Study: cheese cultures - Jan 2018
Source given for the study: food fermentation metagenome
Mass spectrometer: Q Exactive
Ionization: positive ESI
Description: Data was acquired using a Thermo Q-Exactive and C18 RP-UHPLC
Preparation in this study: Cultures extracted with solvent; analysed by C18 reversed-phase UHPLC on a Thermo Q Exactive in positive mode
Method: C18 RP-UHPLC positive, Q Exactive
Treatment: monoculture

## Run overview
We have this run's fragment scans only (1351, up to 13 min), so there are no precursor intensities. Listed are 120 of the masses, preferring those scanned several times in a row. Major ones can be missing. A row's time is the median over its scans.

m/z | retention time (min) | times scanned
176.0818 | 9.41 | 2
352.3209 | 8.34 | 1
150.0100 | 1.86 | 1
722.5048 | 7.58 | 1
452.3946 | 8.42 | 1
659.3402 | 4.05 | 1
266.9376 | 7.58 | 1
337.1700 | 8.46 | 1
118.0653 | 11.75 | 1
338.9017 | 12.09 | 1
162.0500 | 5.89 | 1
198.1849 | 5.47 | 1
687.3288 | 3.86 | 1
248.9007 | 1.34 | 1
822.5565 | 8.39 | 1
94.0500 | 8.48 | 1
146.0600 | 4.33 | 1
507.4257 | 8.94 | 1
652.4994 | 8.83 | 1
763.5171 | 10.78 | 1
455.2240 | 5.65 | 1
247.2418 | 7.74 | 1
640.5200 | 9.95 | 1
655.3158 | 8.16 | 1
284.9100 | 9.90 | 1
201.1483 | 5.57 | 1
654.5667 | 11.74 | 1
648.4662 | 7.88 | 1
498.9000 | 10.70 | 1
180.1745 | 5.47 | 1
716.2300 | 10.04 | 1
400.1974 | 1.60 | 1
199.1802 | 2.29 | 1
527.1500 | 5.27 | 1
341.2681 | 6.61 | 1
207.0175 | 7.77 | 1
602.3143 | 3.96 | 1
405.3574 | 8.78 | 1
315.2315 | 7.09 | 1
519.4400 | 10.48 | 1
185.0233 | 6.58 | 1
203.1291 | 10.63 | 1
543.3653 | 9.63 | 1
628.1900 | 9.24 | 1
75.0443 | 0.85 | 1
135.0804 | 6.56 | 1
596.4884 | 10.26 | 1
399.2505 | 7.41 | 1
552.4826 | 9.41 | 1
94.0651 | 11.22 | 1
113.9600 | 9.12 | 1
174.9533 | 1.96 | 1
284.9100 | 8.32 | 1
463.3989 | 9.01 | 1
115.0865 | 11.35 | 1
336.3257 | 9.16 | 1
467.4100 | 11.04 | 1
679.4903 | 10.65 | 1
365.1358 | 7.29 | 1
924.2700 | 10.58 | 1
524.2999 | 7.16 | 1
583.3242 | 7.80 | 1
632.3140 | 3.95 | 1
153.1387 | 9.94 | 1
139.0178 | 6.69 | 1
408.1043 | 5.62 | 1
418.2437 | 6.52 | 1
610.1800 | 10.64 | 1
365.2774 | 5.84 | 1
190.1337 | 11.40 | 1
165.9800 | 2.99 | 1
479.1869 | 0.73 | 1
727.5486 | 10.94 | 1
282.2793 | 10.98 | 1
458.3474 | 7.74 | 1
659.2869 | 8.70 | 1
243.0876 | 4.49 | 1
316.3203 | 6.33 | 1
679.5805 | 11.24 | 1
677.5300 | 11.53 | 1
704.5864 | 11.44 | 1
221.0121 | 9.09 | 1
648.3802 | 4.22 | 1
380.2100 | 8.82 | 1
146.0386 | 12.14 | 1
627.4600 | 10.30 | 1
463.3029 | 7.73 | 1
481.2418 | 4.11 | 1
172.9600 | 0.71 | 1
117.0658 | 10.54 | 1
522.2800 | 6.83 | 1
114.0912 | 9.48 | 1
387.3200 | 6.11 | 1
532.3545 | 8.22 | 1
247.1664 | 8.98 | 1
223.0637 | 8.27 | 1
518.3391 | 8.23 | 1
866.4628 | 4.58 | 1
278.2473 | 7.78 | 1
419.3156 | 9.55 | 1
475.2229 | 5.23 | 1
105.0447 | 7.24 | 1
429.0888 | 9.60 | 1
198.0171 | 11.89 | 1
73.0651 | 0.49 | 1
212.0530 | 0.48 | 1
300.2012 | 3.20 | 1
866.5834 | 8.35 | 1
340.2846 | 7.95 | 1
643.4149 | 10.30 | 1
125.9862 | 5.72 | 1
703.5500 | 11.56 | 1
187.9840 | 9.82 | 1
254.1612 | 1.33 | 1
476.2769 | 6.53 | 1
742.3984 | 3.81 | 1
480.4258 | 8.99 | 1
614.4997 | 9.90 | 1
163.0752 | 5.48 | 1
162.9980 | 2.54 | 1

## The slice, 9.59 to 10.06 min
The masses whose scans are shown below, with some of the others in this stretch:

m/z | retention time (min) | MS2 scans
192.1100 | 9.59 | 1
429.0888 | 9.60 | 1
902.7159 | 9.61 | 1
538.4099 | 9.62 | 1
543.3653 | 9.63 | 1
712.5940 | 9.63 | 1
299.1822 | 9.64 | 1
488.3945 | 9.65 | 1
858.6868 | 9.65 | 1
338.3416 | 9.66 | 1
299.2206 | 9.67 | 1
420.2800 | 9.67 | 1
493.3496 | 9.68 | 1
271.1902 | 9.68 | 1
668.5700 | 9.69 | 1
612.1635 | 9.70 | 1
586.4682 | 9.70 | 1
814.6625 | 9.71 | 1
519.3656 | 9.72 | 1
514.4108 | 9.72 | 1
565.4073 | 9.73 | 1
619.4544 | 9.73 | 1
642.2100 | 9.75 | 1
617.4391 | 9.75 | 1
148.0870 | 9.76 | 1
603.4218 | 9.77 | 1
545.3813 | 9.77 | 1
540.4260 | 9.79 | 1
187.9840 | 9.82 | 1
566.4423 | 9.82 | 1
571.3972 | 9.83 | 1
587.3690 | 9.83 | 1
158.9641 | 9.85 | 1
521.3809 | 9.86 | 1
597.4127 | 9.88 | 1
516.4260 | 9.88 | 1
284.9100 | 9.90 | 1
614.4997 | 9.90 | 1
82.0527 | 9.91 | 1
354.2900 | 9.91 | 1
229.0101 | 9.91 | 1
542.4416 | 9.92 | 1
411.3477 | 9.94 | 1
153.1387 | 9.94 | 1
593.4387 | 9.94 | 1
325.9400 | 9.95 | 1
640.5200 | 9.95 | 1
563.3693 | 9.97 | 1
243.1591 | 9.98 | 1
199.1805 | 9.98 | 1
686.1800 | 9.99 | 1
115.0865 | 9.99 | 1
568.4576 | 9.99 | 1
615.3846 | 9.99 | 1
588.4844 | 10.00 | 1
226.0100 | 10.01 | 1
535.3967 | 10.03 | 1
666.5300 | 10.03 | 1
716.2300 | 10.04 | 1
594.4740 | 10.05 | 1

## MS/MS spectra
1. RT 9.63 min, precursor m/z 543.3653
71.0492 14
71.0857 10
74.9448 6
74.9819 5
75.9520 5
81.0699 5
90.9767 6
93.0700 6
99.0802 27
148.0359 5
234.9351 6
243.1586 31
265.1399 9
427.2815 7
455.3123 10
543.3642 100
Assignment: Tentative composition C31H52NaO6+.
Peak assignments: 543.3642 C31H52NaO6+ (precursor) | 455.3123 C27H44NaO4+ (C4H8O2 lost) | 427.2815 C25H40NaO4+ | 265.1399 C13H22NaO4+ | 243.1586 C13H23O4+ | 99.0802 C6H11O+ | 93.0700 C7H9+ | 81.0699 C6H9+ | 71.0857 C5H11+ | 71.0492 C4H7O+

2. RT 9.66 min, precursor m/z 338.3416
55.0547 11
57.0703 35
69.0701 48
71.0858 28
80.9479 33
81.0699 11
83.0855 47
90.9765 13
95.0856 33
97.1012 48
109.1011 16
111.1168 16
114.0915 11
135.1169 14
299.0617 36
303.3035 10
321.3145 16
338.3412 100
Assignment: Probably FA 22:1 amide, C22H43NO, as [M+H]+. Confidence 0.90.
Peak assignments: 338.3412 C22H44NO+ (precursor) | 321.3145 C22H41O+ (NH3 lost) | 303.3035 C22H39+ (H2O + NH3 lost) | 135.1169 C10H15+ | 114.0915 C6H12NO+ | 111.1168 C8H15+ | 109.1011 C8H13+ | 97.1012 C7H13+ | 95.0856 C7H11+ | 83.0855 C6H11+ | 81.0699 C6H9+ | 71.0858 C5H11+ | 69.0701 C5H9+ | 57.0703 C4H9+ | 55.0547 C4H7+

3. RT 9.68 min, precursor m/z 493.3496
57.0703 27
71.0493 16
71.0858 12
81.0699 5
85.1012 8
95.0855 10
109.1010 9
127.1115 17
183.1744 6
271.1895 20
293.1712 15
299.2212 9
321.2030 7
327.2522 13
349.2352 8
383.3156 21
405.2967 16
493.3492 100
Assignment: C27H50NaO6+; most likely C27H50O6 as [M+Na]+. No structure assigned. Confidence 0.99.
Peak assignments: 493.3492 C27H50NaO6+ (precursor) | 405.2967 C23H42NaO4+ (C4H8O2 lost) | 383.3156 C23H43O4+ | 349.2352 C19H34NaO4+ | 321.2030 C17H30NaO4+ | 299.2212 C17H31O4+ | 293.1712 C15H26NaO4+ | 271.1895 C15H27O4+ | 183.1744 C12H23O+ | 127.1115 C8H15O+ | 109.1010 C8H13+ | 95.0855 C7H11+ | 85.1012 C6H13+ | 81.0699 C6H9+ | 71.0858 C5H11+ | 71.0493 C4H7O+ | 57.0703 C4H9+

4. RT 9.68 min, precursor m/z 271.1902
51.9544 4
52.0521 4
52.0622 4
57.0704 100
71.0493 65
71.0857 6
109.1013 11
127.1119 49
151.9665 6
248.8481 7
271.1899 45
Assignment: Tentative composition C15H27O4+.
Peak assignments: 271.1899 C15H27O4+ (precursor) | 127.1119 C8H15O+ | 109.1013 C8H13+ | 71.0857 C5H11+ | 71.0493 C4H7O+ | 57.0704 C4H9+

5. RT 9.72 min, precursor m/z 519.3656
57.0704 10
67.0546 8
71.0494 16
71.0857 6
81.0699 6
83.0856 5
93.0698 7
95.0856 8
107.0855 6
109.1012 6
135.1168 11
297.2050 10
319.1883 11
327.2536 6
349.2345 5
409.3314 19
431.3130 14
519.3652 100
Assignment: Tentative composition C29H52NaO6+.
Peak assignments: 519.3652 C29H52NaO6+ (precursor) | 431.3130 C25H44NaO4+ (C4H8O2 lost) | 409.3314 C25H45O4+ | 349.2345 C19H34NaO4+ | 327.2536 C19H35O4+ | 319.1883 C17H28NaO4+ | 135.1168 C10H15+ | 109.1012 C8H13+ | 107.0855 C8H11+ | 95.0856 C7H11+ | 93.0698 C7H9+ | 83.0856 C6H11+ | 81.0699 C6H9+ | 71.0857 C5H11+ | 71.0494 C4H7O+ | 67.0546 C5H7+ | 57.0704 C4H9+

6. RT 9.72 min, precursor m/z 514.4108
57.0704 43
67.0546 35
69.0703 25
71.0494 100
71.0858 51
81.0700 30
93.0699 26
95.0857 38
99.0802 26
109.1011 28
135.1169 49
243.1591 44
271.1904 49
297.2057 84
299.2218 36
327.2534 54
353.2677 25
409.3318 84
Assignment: Tentative composition C29H56NO6+.
Peak assignments: 409.3318 C25H45O4+ | 353.2677 C21H37O4+ | 327.2534 C19H35O4+ | 299.2218 C17H31O4+ | 297.2057 C17H29O4+ | 271.1904 C15H27O4+ | 243.1591 C13H23O4+ | 135.1169 C10H15+ | 109.1011 C8H13+ | 99.0802 C6H11O+ | 95.0857 C7H11+ | 93.0699 C7H9+ | 81.0700 C6H9+ | 71.0858 C5H11+ | 71.0494 C4H7O+ | 69.0703 C5H9+ | 67.0546 C5H7+ | 57.0704 C4H9+

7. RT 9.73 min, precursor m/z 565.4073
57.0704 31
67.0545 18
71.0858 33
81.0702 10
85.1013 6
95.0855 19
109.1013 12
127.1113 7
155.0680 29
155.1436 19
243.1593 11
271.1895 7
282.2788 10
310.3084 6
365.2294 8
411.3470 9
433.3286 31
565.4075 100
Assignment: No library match. No confident formula. By mass alone: 155.1436 C10H19O+, 109.1013 C8H13+, 95.0855 C7H11+, 85.1013 C6H13+, 81.0702 C6H9+, 71.0858 C5H11+, 67.0545 C5H7+, 57.0704 C4H9+.

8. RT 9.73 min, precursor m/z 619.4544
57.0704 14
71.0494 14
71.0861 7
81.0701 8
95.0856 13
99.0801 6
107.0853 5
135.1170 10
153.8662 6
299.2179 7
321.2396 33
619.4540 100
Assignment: Tentative composition C35H64NaO7+. Confidence 0.71.
Peak assignments: 619.4540 C35H64NaO7+ (precursor) | 321.2396 C18H34NaO3+ | 299.2179 C15H32NaO4+ | 135.1170 C10H15+ | 107.0853 C8H11+ | 99.0801 C6H11O+ | 95.0856 C7H11+ | 81.0701 C6H9+ | 71.0861 C5H11+ | 71.0494 C4H7O+ | 57.0704 C4H9+
Possible structures for C35H64O7 [M+Na]+ (probability): Annonacin, CCCCCCCCCCCCC(O)C1CCC(C(O)CCCCC(O)CCCCCC(O)CC2=CC(C)OC2=O)O1 (13%) | CCCCCCCCCCCCCC(=O)C1CCC(C(O)CCC(O)CCCCCCC(O)CC2CC(C)OC2=O)O1 (5%) | CCCCCCCCCCC(O)C1CCC(C2CCC(C(O)CCCCCCCCCCC3C(=O)OC(C)C3O)O2)O1 (4%) | CCCCCCCCCCCCC(O)C1CCC(C(O)CC(O)CCCCCCCCC(O)CC2=CC(C)OC2=O)O1 (4%) | CCCCCCCCCCCCC(O)C1CCC(C(O)CCCCCCCCCCC(O)CC2=CC(C)(O)OC2=O)O1 (3%) | something else (71%)

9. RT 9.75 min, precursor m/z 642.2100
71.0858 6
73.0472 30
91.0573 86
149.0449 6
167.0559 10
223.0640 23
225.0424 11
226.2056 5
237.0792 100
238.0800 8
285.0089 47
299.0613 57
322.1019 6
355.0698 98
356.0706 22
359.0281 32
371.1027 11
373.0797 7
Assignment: Likely siloxane background ion. Confidence 0.95.

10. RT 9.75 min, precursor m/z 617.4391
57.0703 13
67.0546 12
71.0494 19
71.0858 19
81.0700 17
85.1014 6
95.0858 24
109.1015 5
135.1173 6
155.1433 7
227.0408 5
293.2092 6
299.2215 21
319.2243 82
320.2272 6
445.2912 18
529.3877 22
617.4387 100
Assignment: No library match. No confident formula. By mass alone: 155.1433 C10H19O+, 135.1173 C10H15+, 109.1015 C8H13+, 95.0858 C7H11+, 85.1014 C6H13+, 81.0700 C6H9+, 71.0858 C5H11+, 71.0494 C4H7O+, 67.0546 C5H7+, 57.0703 C4H9+.

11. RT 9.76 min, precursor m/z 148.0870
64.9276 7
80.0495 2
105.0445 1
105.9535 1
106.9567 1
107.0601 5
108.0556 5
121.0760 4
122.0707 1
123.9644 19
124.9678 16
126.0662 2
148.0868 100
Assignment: C8H10N3+; most likely C8H9N3 as [M+H]+. No structure assigned.

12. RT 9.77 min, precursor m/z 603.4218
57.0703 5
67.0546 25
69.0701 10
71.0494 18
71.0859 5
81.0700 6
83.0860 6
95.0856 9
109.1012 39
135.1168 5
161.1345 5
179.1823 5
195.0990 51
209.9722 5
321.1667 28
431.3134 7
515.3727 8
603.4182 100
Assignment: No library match. Candidate ion formulas, none certain: C34H60NaO7+ 0.13. By mass alone: 135.1168 C10H15+, 109.1012 C8H13+, 95.0856 C7H11+, 83.0860 C6H11+, 81.0700 C6H9+, 71.0859 C5H11+, 71.0494 C4H7O+, 69.0701 C5H9+, 67.0546 C5H7+, 57.0703 C4H9+.

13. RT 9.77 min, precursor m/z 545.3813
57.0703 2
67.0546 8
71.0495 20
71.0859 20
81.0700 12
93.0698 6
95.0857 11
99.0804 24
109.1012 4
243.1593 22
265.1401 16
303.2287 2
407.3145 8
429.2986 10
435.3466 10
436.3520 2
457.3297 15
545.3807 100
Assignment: Tentative composition C31H54NaO6+.
Peak assignments: 545.3807 C31H54NaO6+ (precursor) | 435.3466 C27H47O4+ | 429.2986 C25H42NaO4+ | 303.2287 C18H32NaO2+ | 265.1401 C13H22NaO4+ | 243.1593 C13H23O4+ | 109.1012 C8H13+ | 99.0804 C6H11O+ | 95.0857 C7H11+ | 93.0698 C7H9+ | 81.0700 C6H9+ | 71.0859 C5H11+ | 71.0495 C4H7O+ | 67.0546 C5H7+ | 57.0703 C4H9+

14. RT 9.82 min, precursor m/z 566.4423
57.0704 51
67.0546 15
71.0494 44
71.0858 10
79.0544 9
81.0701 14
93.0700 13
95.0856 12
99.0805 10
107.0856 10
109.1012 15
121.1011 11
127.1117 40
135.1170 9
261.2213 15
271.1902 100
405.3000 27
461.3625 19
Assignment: Lipid: TG 30:3 (C33H56O6, [M+NH4]+). Only the total of carbons and double bonds is known.
Peak assignments: 461.3625 C29H49O4+ | 405.3000 C25H41O4+ | 271.1902 C15H27O4+ | 261.2213 C18H29O+ | 135.1170 C10H15+ | 127.1117 C8H15O+ | 121.1011 C9H13+ | 109.1012 C8H13+ | 107.0856 C8H11+ | 99.0805 C6H11O+ | 95.0856 C7H11+ | 93.0700 C7H9+ | 81.0701 C6H9+ | 79.0544 C6H7+ | 71.0858 C5H11+ | 71.0494 C4H7O+ | 67.0546 C5H7+ | 57.0704 C4H9+

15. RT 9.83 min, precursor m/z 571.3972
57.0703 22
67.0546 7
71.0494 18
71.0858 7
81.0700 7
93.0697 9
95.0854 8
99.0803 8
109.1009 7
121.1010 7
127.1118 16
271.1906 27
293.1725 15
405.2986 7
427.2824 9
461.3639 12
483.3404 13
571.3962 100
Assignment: Comes out with scan 14, and the two masses fit one molecule, C33H56O6, as [M+NH4]+ there and [M+Na]+ here. So this ion is probably C33H56NaO6+.
Peak assignments: 571.3962 C33H56NaO6+ (precursor) | 461.3639 C29H49O4+ | 427.2824 C25H40NaO4+ | 293.1725 C15H26NaO4+ | 271.1906 C15H27O4+ | 127.1118 C8H15O+ | 121.1010 C9H13+ | 109.1009 C8H13+ | 99.0803 C6H11O+ | 95.0854 C7H11+ | 93.0697 C7H9+ | 81.0700 C6H9+ | 71.0858 C5H11+ | 71.0494 C4H7O+ | 67.0546 C5H7+ | 57.0703 C4H9+

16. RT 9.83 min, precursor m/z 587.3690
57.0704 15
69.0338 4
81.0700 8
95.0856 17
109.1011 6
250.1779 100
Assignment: Tentative composition C33H56KO6+.
Peak assignments: 109.1011 C8H13+ | 95.0856 C7H11+ | 81.0700 C6H9+ | 69.0338 C4H5O+ | 57.0704 C4H9+

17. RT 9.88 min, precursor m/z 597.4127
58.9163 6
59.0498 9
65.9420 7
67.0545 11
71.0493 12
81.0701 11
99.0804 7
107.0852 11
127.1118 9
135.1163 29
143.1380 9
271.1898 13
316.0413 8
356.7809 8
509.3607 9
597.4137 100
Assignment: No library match. Candidate ion formulas, none certain: C37H57O6+ 0.16; C35H58NaO6+ 0.10. By mass alone: 135.1163 C10H15+, 127.1118 C8H15O+, 107.0852 C8H11+, 99.0804 C6H11O+, 81.0701 C6H9+, 71.0493 C4H7O+, 67.0545 C5H7+, 59.0498 C3H7O+.

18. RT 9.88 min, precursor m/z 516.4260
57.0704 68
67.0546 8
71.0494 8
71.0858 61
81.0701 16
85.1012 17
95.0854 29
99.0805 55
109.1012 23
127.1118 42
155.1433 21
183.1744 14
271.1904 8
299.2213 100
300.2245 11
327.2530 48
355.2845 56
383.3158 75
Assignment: Tentative composition C29H58NO6+.
Peak assignments: 383.3158 C23H43O4+ | 355.2845 C21H39O4+ | 327.2530 C19H35O4+ | 299.2213 C17H31O4+ | 271.1904 C15H27O4+ | 183.1744 C12H23O+ | 155.1433 C10H19O+ | 127.1118 C8H15O+ | 109.1012 C8H13+ | 99.0805 C6H11O+ | 95.0854 C7H11+ | 85.1012 C6H13+ | 81.0701 C6H9+ | 71.0858 C5H11+ | 71.0494 C4H7O+ | 67.0546 C5H7+ | 57.0704 C4H9+

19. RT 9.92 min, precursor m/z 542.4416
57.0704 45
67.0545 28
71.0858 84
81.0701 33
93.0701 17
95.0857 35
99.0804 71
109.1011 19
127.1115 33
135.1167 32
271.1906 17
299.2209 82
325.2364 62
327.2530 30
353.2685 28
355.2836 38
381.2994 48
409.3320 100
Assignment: Composition C31H60NO6+; not identified further. Confidence 0.99.
Peak assignments: 409.3320 C25H45O4+ | 381.2994 C23H41O4+ | 355.2836 C21H39O4+ | 353.2685 C21H37O4+ | 327.2530 C19H35O4+ | 325.2364 C19H33O4+ | 299.2209 C17H31O4+ | 271.1906 C15H27O4+ | 135.1167 C10H15+ | 127.1115 C8H15O+ | 109.1011 C8H13+ | 99.0804 C6H11O+ | 95.0857 C7H11+ | 93.0701 C7H9+ | 81.0701 C6H9+ | 71.0858 C5H11+ | 67.0545 C5H7+ | 57.0704 C4H9+

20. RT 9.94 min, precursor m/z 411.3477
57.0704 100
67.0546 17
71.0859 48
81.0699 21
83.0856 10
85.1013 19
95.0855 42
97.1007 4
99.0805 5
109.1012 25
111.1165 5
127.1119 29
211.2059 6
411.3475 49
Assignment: Tentative composition C25H47O4+.
Peak assignments: 411.3475 C25H47O4+ (precursor) | 211.2059 C14H27O+ | 127.1119 C8H15O+ | 111.1165 C8H15+ | 109.1012 C8H13+ | 99.0805 C6H11O+ | 97.1007 C7H13+ | 95.0855 C7H11+ | 85.1013 C6H13+ | 83.0856 C6H11+ | 81.0699 C6H9+ | 71.0859 C5H11+ | 67.0546 C5H7+ | 57.0704 C4H9+

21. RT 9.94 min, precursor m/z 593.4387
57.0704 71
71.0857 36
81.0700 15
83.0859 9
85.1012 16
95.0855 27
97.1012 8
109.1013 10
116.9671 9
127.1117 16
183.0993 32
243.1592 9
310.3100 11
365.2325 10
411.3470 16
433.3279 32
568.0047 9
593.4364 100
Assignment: Tentative composition C33H62NaO7+.
Peak assignments: 593.4364 C33H62NaO7+ (precursor) | 433.3279 C25H46NaO4+ | 411.3470 C25H47O4+ | 243.1592 C13H23O4+ | 183.0993 C8H16NaO3+ | 127.1117 C8H15O+ | 109.1013 C8H13+ | 97.1012 C7H13+ | 95.0855 C7H11+ | 85.1012 C6H13+ | 83.0859 C6H11+ | 81.0700 C6H9+ | 71.0857 C5H11+ | 57.0704 C4H9+

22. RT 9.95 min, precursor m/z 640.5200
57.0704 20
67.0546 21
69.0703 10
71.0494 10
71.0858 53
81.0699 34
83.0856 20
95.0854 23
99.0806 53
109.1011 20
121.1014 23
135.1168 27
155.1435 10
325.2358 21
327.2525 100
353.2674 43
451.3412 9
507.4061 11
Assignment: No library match. No confident formula. By mass alone: 155.1435 C10H19O+, 135.1168 C10H15+, 121.1014 C9H13+, 109.1011 C8H13+, 99.0806 C6H11O+, 95.0854 C7H11+, 83.0856 C6H11+, 81.0699 C6H9+, 71.0858 C5H11+, 71.0494 C4H7O+, 69.0703 C5H9+, 67.0546 C5H7+, 57.0704 C4H9+.

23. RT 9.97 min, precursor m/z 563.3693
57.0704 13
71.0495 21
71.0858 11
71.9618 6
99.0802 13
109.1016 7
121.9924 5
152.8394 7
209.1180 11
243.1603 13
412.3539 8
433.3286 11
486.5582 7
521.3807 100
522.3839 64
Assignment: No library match. No confident formula. By mass alone: 109.1016 C8H13+, 71.0858 C5H11+, 71.0495 C4H7O+, 57.0704 C4H9+.

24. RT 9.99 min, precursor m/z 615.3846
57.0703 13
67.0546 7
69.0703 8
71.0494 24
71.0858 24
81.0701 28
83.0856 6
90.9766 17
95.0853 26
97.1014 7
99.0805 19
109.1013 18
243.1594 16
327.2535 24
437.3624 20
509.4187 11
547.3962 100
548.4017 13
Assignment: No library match. Candidate ion formulas, none certain: C31H55N2O10+ 0.39. By mass alone: 109.1013 C8H13+, 99.0805 C6H11O+, 97.1014 C7H13+, 95.0853 C7H11+, 83.0856 C6H11+, 81.0701 C6H9+, 71.0858 C5H11+, 71.0494 C4H7O+, 69.0703 C5H9+, 67.0546 C5H7+, 57.0703 C4H9+.

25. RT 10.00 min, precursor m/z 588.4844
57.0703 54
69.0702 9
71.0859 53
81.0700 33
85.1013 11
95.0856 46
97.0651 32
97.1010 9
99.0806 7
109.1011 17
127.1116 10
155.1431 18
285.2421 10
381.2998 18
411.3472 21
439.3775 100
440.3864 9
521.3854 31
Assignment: Tentative composition C33H66NO7+.
Peak assignments: 439.3775 C27H51O4+ | 411.3472 C25H47O4+ | 285.2421 C17H33O3+ | 155.1431 C10H19O+ | 127.1116 C8H15O+ | 109.1011 C8H13+ | 99.0806 C6H11O+ | 97.1010 C7H13+ | 97.0651 C6H9O+ | 95.0856 C7H11+ | 85.1013 C6H13+ | 81.0700 C6H9+ | 71.0859 C5H11+ | 69.0702 C5H9+ | 57.0703 C4H9+

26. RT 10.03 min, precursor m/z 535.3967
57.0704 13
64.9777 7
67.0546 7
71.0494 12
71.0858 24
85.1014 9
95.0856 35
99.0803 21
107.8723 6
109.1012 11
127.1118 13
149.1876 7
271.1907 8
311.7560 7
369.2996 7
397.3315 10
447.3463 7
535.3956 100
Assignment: Tentative composition C30H56NaO6+.
Peak assignments: 535.3956 C30H56NaO6+ (precursor) | 397.3315 C24H45O4+ | 369.2996 C22H41O4+ | 271.1907 C15H27O4+ | 127.1118 C8H15O+ | 109.1012 C8H13+ | 99.0803 C6H11O+ | 95.0856 C7H11+ | 85.1014 C6H13+ | 71.0858 C5H11+ | 71.0494 C4H7O+ | 67.0546 C5H7+ | 57.0704 C4H9+

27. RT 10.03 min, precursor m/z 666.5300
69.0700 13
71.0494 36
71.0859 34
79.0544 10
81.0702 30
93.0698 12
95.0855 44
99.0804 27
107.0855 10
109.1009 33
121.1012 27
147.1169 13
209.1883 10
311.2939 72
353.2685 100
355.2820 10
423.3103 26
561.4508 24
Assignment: Tentative composition C39H72NO7+. Confidence 0.66.
Peak assignments: 561.4508 C35H61O5+ | 423.3103 C25H43O5+ | 353.2685 C21H37O4+ | 311.2939 C20H39O2+ | 147.1169 C11H15+ | 121.1012 C9H13+ | 109.1009 C8H13+ | 107.0855 C8H11+ | 99.0804 C6H11O+ | 95.0855 C7H11+ | 93.0698 C7H9+ | 81.0702 C6H9+ | 79.0544 C6H7+ | 71.0859 C5H11+ | 71.0494 C4H7O+ | 69.0700 C5H9+
Possible structures for C39H68O7 [M+NH4]+ (probability): Uvaricin, CCCCCCCCCCC(OC(C)=O)C1CCC(C2CCC(C(O)CCCCCCCCCCCCC3=CC(C)OC3=O)O2)O1 (46%) | something else (54%)

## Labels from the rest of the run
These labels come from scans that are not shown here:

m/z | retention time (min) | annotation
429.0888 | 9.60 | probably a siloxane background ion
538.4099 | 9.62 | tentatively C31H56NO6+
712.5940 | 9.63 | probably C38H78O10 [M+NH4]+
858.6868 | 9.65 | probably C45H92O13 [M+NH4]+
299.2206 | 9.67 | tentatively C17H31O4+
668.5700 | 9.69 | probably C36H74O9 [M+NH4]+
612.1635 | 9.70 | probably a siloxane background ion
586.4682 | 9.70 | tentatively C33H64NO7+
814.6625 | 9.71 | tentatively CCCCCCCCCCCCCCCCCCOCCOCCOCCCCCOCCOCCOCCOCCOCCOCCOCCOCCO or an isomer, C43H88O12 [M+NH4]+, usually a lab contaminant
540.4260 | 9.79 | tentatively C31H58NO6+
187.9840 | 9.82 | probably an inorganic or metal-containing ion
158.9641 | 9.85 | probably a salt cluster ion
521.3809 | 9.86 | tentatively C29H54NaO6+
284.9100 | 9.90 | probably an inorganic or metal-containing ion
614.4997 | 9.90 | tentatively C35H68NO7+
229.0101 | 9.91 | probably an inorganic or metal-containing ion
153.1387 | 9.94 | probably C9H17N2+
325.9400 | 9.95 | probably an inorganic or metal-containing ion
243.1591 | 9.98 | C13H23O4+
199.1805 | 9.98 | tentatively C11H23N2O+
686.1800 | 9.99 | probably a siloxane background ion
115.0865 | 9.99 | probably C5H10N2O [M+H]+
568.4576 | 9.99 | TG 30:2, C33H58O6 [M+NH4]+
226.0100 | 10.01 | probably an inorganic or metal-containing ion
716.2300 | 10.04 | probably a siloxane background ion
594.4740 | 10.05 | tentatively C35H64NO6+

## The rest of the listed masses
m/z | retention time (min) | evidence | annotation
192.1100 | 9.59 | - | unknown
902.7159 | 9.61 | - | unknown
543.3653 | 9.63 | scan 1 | tentatively C31H52NaO6+
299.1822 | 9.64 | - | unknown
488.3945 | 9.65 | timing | probably [M+NH4]+ of the molecule that gives 493.3496 (C27H50O6)
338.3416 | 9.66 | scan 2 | likely FA 22:1 amide, C22H43NO [M+H]+, usually a lab contaminant
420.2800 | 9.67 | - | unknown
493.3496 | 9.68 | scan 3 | probably C27H50O6 [M+Na]+
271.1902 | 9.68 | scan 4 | tentatively C15H27O4+
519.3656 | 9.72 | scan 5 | tentatively C29H52NaO6+
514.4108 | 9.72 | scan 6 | tentatively C29H56NO6+
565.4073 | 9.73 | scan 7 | unknown
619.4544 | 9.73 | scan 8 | tentatively C35H64NaO7+
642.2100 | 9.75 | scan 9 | probably a siloxane background ion
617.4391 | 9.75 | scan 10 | unknown
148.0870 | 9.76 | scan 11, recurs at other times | probably C8H9N3 [M+H]+ (perhaps background, or a peak's tail)
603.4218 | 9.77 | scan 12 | unknown
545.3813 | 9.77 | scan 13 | tentatively C31H54NaO6+
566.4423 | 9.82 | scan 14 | TG 30:3, C33H56O6 [M+NH4]+
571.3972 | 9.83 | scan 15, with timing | probably [M+Na]+ of the molecule that gives 566.4423 (TG 30:3)
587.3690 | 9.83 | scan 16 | tentatively C33H56KO6+
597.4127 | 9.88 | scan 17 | unknown
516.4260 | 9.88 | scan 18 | tentatively C29H58NO6+
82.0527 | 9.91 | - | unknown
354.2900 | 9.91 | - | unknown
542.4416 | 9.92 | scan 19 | C31H60NO6+
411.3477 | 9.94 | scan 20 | tentatively C25H47O4+
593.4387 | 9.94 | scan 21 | tentatively C33H62NaO7+
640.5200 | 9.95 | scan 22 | unknown
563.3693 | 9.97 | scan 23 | unknown
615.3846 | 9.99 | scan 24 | unknown
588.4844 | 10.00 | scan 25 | tentatively C33H66NO7+
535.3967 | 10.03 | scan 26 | tentatively C30H56NaO6+
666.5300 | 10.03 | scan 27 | tentatively C39H72NO7+

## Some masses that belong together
- At 9.68 min, 2 masses probably come from one molecule, C27H50O6: 493.3496 [M+Na]+ and 488.3945 [M+NH4]+.
- At 9.82 min, 2 masses probably come from one molecule, TG 30:3 (C33H56O6): 566.4423 [M+NH4]+ and 571.3972 [M+Na]+.